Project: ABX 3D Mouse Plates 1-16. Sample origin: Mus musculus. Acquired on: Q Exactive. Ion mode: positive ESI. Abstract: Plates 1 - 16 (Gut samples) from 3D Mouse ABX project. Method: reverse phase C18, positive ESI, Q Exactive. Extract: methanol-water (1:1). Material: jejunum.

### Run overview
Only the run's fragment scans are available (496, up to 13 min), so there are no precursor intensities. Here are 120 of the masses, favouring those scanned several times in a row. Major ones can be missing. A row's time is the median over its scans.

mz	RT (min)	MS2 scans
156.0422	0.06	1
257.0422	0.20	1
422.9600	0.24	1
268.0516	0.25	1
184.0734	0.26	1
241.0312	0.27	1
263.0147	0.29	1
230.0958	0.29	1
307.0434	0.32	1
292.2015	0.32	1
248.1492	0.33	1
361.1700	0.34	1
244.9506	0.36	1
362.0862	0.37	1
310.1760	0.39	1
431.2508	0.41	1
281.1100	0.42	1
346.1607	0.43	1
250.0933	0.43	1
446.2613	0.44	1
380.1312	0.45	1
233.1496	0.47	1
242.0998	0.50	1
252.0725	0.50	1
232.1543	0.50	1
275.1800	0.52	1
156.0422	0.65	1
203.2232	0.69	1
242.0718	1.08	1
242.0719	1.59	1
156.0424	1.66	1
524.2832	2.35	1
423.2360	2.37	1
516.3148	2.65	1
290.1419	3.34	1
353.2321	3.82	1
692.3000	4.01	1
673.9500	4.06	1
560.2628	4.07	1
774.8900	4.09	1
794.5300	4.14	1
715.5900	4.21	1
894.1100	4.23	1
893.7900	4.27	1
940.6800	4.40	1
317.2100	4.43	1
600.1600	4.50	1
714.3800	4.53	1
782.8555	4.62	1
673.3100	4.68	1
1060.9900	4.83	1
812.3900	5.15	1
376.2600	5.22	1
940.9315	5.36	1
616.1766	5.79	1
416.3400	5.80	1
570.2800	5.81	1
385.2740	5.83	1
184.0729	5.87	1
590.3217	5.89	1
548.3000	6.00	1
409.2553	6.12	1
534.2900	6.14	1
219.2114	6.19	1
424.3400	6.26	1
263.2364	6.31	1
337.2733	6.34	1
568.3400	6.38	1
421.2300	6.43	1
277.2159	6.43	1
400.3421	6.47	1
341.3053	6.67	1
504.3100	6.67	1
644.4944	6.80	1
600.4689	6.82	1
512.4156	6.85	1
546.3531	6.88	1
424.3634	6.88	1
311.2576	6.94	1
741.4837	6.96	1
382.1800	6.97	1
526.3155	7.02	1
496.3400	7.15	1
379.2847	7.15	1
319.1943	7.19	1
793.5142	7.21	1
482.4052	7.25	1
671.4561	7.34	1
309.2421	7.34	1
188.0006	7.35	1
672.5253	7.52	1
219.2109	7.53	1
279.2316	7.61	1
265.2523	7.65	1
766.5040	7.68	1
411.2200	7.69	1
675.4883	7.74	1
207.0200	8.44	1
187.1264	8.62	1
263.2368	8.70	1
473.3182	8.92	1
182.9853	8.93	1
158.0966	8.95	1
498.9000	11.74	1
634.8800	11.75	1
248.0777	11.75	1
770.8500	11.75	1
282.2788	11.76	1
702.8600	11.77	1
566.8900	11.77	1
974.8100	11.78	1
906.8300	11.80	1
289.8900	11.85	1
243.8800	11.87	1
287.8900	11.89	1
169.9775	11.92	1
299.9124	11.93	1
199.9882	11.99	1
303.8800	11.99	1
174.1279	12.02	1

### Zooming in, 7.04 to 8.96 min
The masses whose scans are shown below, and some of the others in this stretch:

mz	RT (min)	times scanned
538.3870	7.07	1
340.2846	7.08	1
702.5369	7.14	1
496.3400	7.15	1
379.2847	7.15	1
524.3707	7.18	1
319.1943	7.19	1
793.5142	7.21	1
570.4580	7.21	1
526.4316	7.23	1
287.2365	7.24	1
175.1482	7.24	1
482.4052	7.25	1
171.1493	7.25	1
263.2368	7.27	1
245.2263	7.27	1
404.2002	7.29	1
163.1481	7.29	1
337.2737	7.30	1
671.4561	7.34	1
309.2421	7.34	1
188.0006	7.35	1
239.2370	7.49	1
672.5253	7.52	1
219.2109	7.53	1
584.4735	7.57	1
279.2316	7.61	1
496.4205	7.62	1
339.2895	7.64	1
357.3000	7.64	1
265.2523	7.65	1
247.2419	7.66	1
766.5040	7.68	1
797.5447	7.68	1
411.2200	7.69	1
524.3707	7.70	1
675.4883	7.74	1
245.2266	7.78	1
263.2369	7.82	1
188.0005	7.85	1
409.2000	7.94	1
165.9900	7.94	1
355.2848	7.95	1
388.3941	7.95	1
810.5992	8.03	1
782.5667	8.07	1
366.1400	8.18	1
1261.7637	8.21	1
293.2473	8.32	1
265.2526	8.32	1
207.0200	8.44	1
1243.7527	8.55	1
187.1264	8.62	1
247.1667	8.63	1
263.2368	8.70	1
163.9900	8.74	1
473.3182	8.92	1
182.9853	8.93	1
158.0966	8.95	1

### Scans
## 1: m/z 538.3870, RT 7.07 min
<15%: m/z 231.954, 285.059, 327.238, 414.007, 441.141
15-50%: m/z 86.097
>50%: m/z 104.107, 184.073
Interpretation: Level 3: LPC 19:0 | C27H56NO7P | [M+H]+.
Peak formulas, by exact mass:
- 86.097: C5H12N+
- 104.107: C5H14NO+
- 184.073: C5H15NO4P+

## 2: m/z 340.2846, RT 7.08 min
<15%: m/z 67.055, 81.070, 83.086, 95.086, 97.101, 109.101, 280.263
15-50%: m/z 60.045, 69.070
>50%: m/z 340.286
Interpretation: Composition C20H38NO3+; not identified further.
Peak formulas, by exact mass:
- 60.045: C2H6NO+
- 67.055: C5H7+
- 69.070: C5H9+
- 81.070: C6H9+
- 83.086: C6H11+
- 95.086: C7H11+
- 97.101: C7H13+
- 109.101: C8H13+
- 280.263: C18H34NO+ loss of C2H4O2
- 340.286: C20H38NO3+ (precursor)

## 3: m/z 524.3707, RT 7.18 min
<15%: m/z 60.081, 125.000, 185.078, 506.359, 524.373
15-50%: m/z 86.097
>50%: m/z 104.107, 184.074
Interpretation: [M+H]+ of LPC 18:0, C26H54NO7P (rule-based lipid annotation).
Peak formulas, by exact mass:
- 60.081: C3H10N+
- 86.097: C5H12N+
- 104.107: C5H14NO+
- 125.000: C2H6O4P+
- 184.074: C5H15NO4P+
- 524.373: C26H55NO7P+ (precursor)

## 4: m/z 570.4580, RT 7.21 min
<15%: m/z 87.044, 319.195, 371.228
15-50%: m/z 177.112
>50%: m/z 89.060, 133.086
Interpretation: Ion C29H64NO9+, likely [M+NH4]+ of C29H60O9; structure open. Likely class: Organooxygen compounds.
Peak formulas, by exact mass:
- 87.044: C4H7O2+
- 89.060: C4H9O2+
- 133.086: C6H13O3+
- 177.112: C8H17O4+
- 371.228: C16H35O9+
Candidates for C29H60O9 [M+NH4]+, with the chance of each:
- CCCCCCCCCCCC(C)OCCOCCOCCOCCOCCOCCOCCOCCO 0.26
- CCCCCCCCCCCCCOCCOCCOCCOCCOCCOCCOCCOCCO 0.14
- CCCCCCCCCCC(CC)OCCOCCOCCOCCOCCOCCOCCOCCO (in silico) 0.04
- CCCCCCC(CCCCCC)OCCOCCOCCOCCOCCOCCOCCOCCO (in silico) 0.03
- none of these 0.53

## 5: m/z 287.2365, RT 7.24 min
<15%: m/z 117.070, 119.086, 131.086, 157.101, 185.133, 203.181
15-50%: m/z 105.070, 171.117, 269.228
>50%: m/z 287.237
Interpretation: Composition C20H31O+; not identified further.
Peak formulas, by exact mass:
- 105.070: C8H9+
- 117.070: C9H9+
- 119.086: C9H11+
- 131.086: C10H11+
- 157.101: C12H13+
- 171.117: C13H15+
- 185.133: C14H17+
- 269.228: C20H29+ loss of H2O
- 287.237: C20H31O+ (precursor)

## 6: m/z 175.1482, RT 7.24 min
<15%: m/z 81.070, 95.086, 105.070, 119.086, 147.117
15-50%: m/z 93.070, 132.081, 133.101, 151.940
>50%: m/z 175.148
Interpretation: Composition C13H19+; not identified further.
Peak formulas, by exact mass:
- 81.070: C6H9+ loss of C7H10
- 93.070: C7H9+ loss of C6H10
- 95.086: C7H11+ loss of C6H8
- 105.070: C8H9+ loss of C5H10
- 119.086: C9H11+ loss of C4H8
- 133.101: C10H13+ loss of C3H6
- 147.117: C11H15+ loss of C2H4
- 175.148: C13H19+ (precursor)

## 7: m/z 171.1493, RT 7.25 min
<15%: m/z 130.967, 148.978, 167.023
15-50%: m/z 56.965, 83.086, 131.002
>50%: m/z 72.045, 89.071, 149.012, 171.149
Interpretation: Ion C9H19N2O+, likely [M+H]+ of C9H18N2O; structure open.
Peak formulas, by exact mass:
- 72.045: C3H6NO+ loss of C6H13N
- 83.086: C6H11+ loss of C3H8N2O
- 89.071: C3H9N2O+ loss of C6H10
- 171.149: C9H19N2O+ (precursor)
Candidates for C9H18N2O [M+H]+, with the chance of each:
- 3-Cyclohexyl-1,1-dimethylurea, CN(C)C(=O)NC1CCCCC1 0.15
- none of these 0.85

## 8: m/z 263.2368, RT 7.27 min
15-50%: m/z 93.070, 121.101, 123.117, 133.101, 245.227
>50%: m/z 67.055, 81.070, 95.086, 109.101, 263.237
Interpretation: Composition C18H31O+; not identified further. Likely class: Fatty Acyls.
Peak formulas, by exact mass:
- 67.055: C5H7+
- 81.070: C6H9+
- 93.070: C7H9+
- 95.086: C7H11+
- 109.101: C8H13+
- 121.101: C9H13+
- 123.117: C9H15+
- 133.101: C10H13+
- 245.227: C18H29+ loss of H2O
- 263.237: C18H31O+ (precursor)

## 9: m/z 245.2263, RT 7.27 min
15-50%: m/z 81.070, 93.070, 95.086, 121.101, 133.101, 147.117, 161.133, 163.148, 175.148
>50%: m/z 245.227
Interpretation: Composition C18H29+; not identified further.
Peak formulas, by exact mass:
- 81.070: C6H9+
- 93.070: C7H9+
- 95.086: C7H11+
- 121.101: C9H13+
- 133.101: C10H13+
- 147.117: C11H15+ loss of C7H14
- 161.133: C12H17+ loss of C6H12
- 163.148: C12H19+ loss of C6H10
- 175.148: C13H19+ loss of C5H10
- 245.227: C18H29+ (precursor)

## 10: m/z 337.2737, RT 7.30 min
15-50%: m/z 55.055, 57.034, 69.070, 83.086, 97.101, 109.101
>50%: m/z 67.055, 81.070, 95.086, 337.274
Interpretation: Composition C21H37O3+; not identified further.
Peak formulas, by exact mass:
- 55.055: C4H7+
- 57.034: C3H5O+
- 67.055: C5H7+
- 69.070: C5H9+
- 81.070: C6H9+
- 83.086: C6H11+
- 95.086: C7H11+
- 97.101: C7H13+
- 109.101: C8H13+
- 337.274: C21H37O3+ (precursor)

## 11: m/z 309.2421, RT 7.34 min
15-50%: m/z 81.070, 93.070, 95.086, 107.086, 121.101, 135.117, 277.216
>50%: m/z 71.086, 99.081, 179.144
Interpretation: Composition C19H33O3+; not identified further. Likely class: Fatty Acyls.
Peak formulas, by exact mass:
- 71.086: C5H11+
- 81.070: C6H9+
- 93.070: C7H9+
- 95.086: C7H11+
- 99.081: C6H11O+
- 107.086: C8H11+
- 121.101: C9H13+
- 135.117: C10H15+
- 179.144: C12H19O+
- 277.216: C18H29O2+ loss of CH4O

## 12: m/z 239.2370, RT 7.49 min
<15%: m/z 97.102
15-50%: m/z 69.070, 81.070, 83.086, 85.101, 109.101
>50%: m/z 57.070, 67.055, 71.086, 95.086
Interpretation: Composition C16H31O+; not identified further. Likely class: Fatty Acyls.
Peak formulas, by exact mass:
- 57.070: C4H9+
- 67.055: C5H7+
- 69.070: C5H9+
- 71.086: C5H11+
- 81.070: C6H9+
- 83.086: C6H11+
- 85.101: C6H13+
- 95.086: C7H11+
- 97.102: C7H13+
- 109.101: C8H13+

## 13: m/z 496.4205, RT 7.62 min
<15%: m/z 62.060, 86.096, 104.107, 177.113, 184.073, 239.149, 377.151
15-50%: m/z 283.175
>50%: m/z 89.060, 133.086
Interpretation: Ion C26H58NO7+, likely [M+NH4]+ of C26H54O7; structure open. Likely class: Organooxygen compounds.
Peak formulas, by exact mass:
- 283.175: C12H27O7+

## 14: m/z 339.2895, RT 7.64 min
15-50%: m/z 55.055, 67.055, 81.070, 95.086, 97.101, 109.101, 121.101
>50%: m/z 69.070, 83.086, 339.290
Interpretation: Composition C21H39O3+; not identified further. Likely class: Glycerolipids.
Peak formulas, by exact mass:
- 55.055: C4H7+
- 67.055: C5H7+
- 69.070: C5H9+
- 81.070: C6H9+
- 83.086: C6H11+
- 95.086: C7H11+
- 97.101: C7H13+
- 109.101: C8H13+
- 121.101: C9H13+
- 339.290: C21H39O3+ (precursor)

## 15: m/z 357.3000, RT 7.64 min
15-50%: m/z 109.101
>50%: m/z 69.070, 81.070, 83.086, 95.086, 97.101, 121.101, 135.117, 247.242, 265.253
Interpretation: A weak lead: MG 18:1, C21H40O4, [M+H]+.
Peak formulas, by exact mass:
- 69.070: C5H9+
- 81.070: C6H9+
- 83.086: C6H11+
- 95.086: C7H11+
- 97.101: C7H13+
- 109.101: C8H13+
- 121.101: C9H13+
- 135.117: C10H15+
- 247.242: C18H31+
- 265.253: C18H33O+ loss of C3H8O3

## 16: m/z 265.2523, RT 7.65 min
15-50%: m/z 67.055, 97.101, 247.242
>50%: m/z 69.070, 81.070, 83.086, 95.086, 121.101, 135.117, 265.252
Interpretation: Composition C18H33O+; not identified further. Likely class: Fatty Acyls.
Peak formulas, by exact mass:
- 67.055: C5H7+
- 69.070: C5H9+
- 81.070: C6H9+
- 83.086: C6H11+
- 95.086: C7H11+
- 97.101: C7H13+
- 121.101: C9H13+
- 135.117: C10H15+
- 247.242: C18H31+ loss of H2O
- 265.252: C18H33O+ (precursor)

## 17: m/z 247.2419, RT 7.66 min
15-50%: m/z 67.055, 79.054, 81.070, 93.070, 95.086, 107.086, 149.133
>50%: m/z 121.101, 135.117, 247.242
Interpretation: Composition C18H31+; not identified further.
Peak formulas, by exact mass:
- 67.055: C5H7+
- 79.054: C6H7+
- 81.070: C6H9+
- 93.070: C7H9+
- 95.086: C7H11+
- 107.086: C8H11+
- 121.101: C9H13+
- 135.117: C10H15+
- 149.133: C11H17+ loss of C7H14
- 247.242: C18H31+ (precursor)

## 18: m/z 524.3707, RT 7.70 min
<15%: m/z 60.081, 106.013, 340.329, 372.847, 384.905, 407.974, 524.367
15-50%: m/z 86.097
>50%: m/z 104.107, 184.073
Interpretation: Fragments are those of a lysophosphatidylcholine. Mass fits LPC 18:0, C26H54NO7P, as [M+H]+.
Peak formulas, by exact mass:
- 86.097: C5H12N+
- 104.107: C5H14NO+
- 184.073: C5H15NO4P+
- 524.367: C26H55NO7P+ (precursor)

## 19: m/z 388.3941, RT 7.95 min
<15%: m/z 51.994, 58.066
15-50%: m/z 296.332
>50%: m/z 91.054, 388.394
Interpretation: [M]+ of C27H50N: N-Benzyldimethylstearyl ammonium, CCCCCCCCCCCCCCCCCC[N+](C)(C)Cc1ccccc1, or an isomer much like it. Likely class: Benzene and substituted derivatives.
Peak formulas, by exact mass:
- 58.066: C3H8N+
- 91.054: C7H7+
- 296.332: C20H42N+ loss of C7H8
- 388.394: C27H50N+ (precursor)

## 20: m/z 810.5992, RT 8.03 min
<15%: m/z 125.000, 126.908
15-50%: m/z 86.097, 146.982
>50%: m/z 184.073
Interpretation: Ion C46H85NO8P+, likely [M+H]+ of C46H84NO8P; structure open. Likely class: Glycerophospholipids.
Peak formulas, by exact mass:
- 86.097: C5H12N+
- 125.000: C2H6O4P+
- 184.073: C5H15NO4P+

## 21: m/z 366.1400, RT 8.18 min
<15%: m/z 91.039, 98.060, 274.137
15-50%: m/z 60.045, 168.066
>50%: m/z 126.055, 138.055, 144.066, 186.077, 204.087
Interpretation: Composition C14H24NO10+; not identified further.
Peak formulas, by exact mass:
- 60.045: C2H6NO+
- 91.039: C3H7O3+
- 98.060: C5H8NO+
- 126.055: C6H8NO2+
- 138.055: C7H8NO2+
- 144.066: C6H10NO3+
- 168.066: C8H10NO3+
- 186.077: C8H12NO4+
- 204.087: C8H14NO5+

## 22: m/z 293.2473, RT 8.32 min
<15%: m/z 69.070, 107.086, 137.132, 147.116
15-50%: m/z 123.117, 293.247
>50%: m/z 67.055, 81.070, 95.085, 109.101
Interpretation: Composition C19H33O2+; not identified further. Likely class: Fatty Acyls.
Peak formulas, by exact mass:
- 67.055: C5H7+
- 69.070: C5H9+
- 81.070: C6H9+
- 95.085: C7H11+
- 107.086: C8H11+
- 109.101: C8H13+
- 123.117: C9H15+
- 137.132: C10H17+
- 147.116: C11H15+
- 293.247: C19H33O2+ (precursor)

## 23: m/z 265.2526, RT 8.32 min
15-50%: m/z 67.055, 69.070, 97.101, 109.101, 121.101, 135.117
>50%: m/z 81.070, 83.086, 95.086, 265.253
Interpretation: C18H34O2, seen as [M+H-H2O]+: FA 18:1. Compound class: fatty acid.
Peak formulas, by exact mass:
- 67.055: C5H7+
- 69.070: C5H9+
- 81.070: C6H9+
- 83.086: C6H11+
- 95.086: C7H11+
- 97.101: C7H13+
- 109.101: C8H13+
- 121.101: C9H13+
- 135.117: C10H15+
- 265.253: C18H33O+ (precursor)

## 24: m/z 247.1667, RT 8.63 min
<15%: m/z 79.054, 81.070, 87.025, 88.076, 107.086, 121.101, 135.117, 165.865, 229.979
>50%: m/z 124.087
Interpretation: Composition C12H19N6+; not identified further.
Peak formulas, by exact mass:
- 81.070: C6H9+
- 124.087: C6H10N3+

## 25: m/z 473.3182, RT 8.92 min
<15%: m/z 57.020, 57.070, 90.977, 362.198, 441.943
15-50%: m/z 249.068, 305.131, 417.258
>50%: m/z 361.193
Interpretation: Ion C29H46O3P+, likely [M+H]+ of C29H45O3P; structure open.
Peak formulas, by exact mass:
- 57.070: C4H9+
- 249.068: C13H14O3P+
- 305.131: C17H22O3P+
- 361.193: C21H30O3P+
Candidates for C29H45O3P [M+H]+, with the chance of each:
- CC(C)(C)c1ccc(OP(C)(=O)Oc2ccc(C(C)(C)C)cc2C(C)(C)C)c(C(C)(C)C)c1 0.25
- bis(2,4-ditert-butylphenyl) methyl phosphite, COP(Oc1ccc(C(C)(C)C)cc1C(C)(C)C)Oc1ccc(C(C)(C)C)cc1C(C)(C)C 0.14
- Cc1cc(C(C)(C)C)c(OP(O)Oc2ccc(C(C)(C)C)cc2C(C)(C)C)c(C(C)(C)C)c1 0.11
- none of these 0.50

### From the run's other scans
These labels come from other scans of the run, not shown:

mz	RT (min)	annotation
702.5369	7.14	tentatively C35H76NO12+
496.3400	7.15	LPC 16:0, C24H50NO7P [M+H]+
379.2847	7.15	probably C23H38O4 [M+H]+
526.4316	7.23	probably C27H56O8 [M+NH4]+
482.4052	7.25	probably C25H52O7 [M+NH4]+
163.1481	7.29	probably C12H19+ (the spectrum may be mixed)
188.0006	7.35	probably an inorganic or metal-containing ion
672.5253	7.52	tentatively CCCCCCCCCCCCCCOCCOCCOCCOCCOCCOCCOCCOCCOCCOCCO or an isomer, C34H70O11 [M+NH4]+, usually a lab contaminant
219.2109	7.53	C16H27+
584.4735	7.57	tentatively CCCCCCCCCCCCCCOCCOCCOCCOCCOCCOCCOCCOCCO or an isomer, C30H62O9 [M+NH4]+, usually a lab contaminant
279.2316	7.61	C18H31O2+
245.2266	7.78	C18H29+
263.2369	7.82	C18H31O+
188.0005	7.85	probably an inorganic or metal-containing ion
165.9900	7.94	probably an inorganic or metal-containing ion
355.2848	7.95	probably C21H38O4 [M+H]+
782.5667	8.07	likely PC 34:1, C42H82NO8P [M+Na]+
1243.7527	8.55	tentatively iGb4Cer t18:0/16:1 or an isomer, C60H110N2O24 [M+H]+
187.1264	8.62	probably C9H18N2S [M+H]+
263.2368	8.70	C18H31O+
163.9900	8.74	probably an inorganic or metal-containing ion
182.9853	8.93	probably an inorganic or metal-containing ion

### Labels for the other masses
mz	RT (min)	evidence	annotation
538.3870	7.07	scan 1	LPC 19:0, C27H56NO7P [M+H]+
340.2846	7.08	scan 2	C20H38NO3+
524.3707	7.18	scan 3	LPC 18:0, C26H54NO7P [M+H]+
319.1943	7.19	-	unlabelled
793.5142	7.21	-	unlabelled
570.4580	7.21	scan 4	probably C29H60O9 [M+NH4]+
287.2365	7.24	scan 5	C20H31O+
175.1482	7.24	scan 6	C13H19+
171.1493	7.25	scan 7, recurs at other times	probably C9H18N2O [M+H]+ (perhaps background, or a peak's tail)
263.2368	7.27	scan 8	C18H31O+
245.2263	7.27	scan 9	C18H29+
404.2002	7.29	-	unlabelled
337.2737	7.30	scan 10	C21H37O3+
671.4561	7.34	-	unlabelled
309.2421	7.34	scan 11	C19H33O3+
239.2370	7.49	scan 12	C16H31O+
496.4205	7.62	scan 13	probably C26H54O7 [M+NH4]+
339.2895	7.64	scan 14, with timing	probably [M+H-H2O]+ of the molecule that gives 357.3000 (tentatively MG 18:1)
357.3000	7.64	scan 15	tentatively MG 18:1, C21H40O4 [M+H]+
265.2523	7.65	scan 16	C18H33O+
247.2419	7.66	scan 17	C18H31+
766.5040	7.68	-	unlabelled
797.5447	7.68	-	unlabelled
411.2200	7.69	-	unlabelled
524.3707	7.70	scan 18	LPC 18:0, C26H54NO7P [M+H]+
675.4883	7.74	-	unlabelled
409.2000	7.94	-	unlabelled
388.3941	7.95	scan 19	N-Benzyldimethylstearyl ammonium or an isomer, C27H50N [M]+, usually a lab contaminant
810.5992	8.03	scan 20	probably C46H84NO8P [M+H]+
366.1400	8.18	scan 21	C14H24NO10+
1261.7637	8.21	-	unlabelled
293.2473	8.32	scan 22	C19H33O2+
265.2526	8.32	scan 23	putatively FA 18:1, C18H34O2 [M+H-H2O]+
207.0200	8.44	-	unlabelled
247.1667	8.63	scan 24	C12H19N6+
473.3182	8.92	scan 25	probably C29H45O3P [M+H]+
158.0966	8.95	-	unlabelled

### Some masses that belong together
- At 7.64 min, 2 masses probably come from one molecule, tentatively MG 18:1 (C21H40O4): 357.3000 [M+H]+ and 339.2895 [M+H-H2O]+.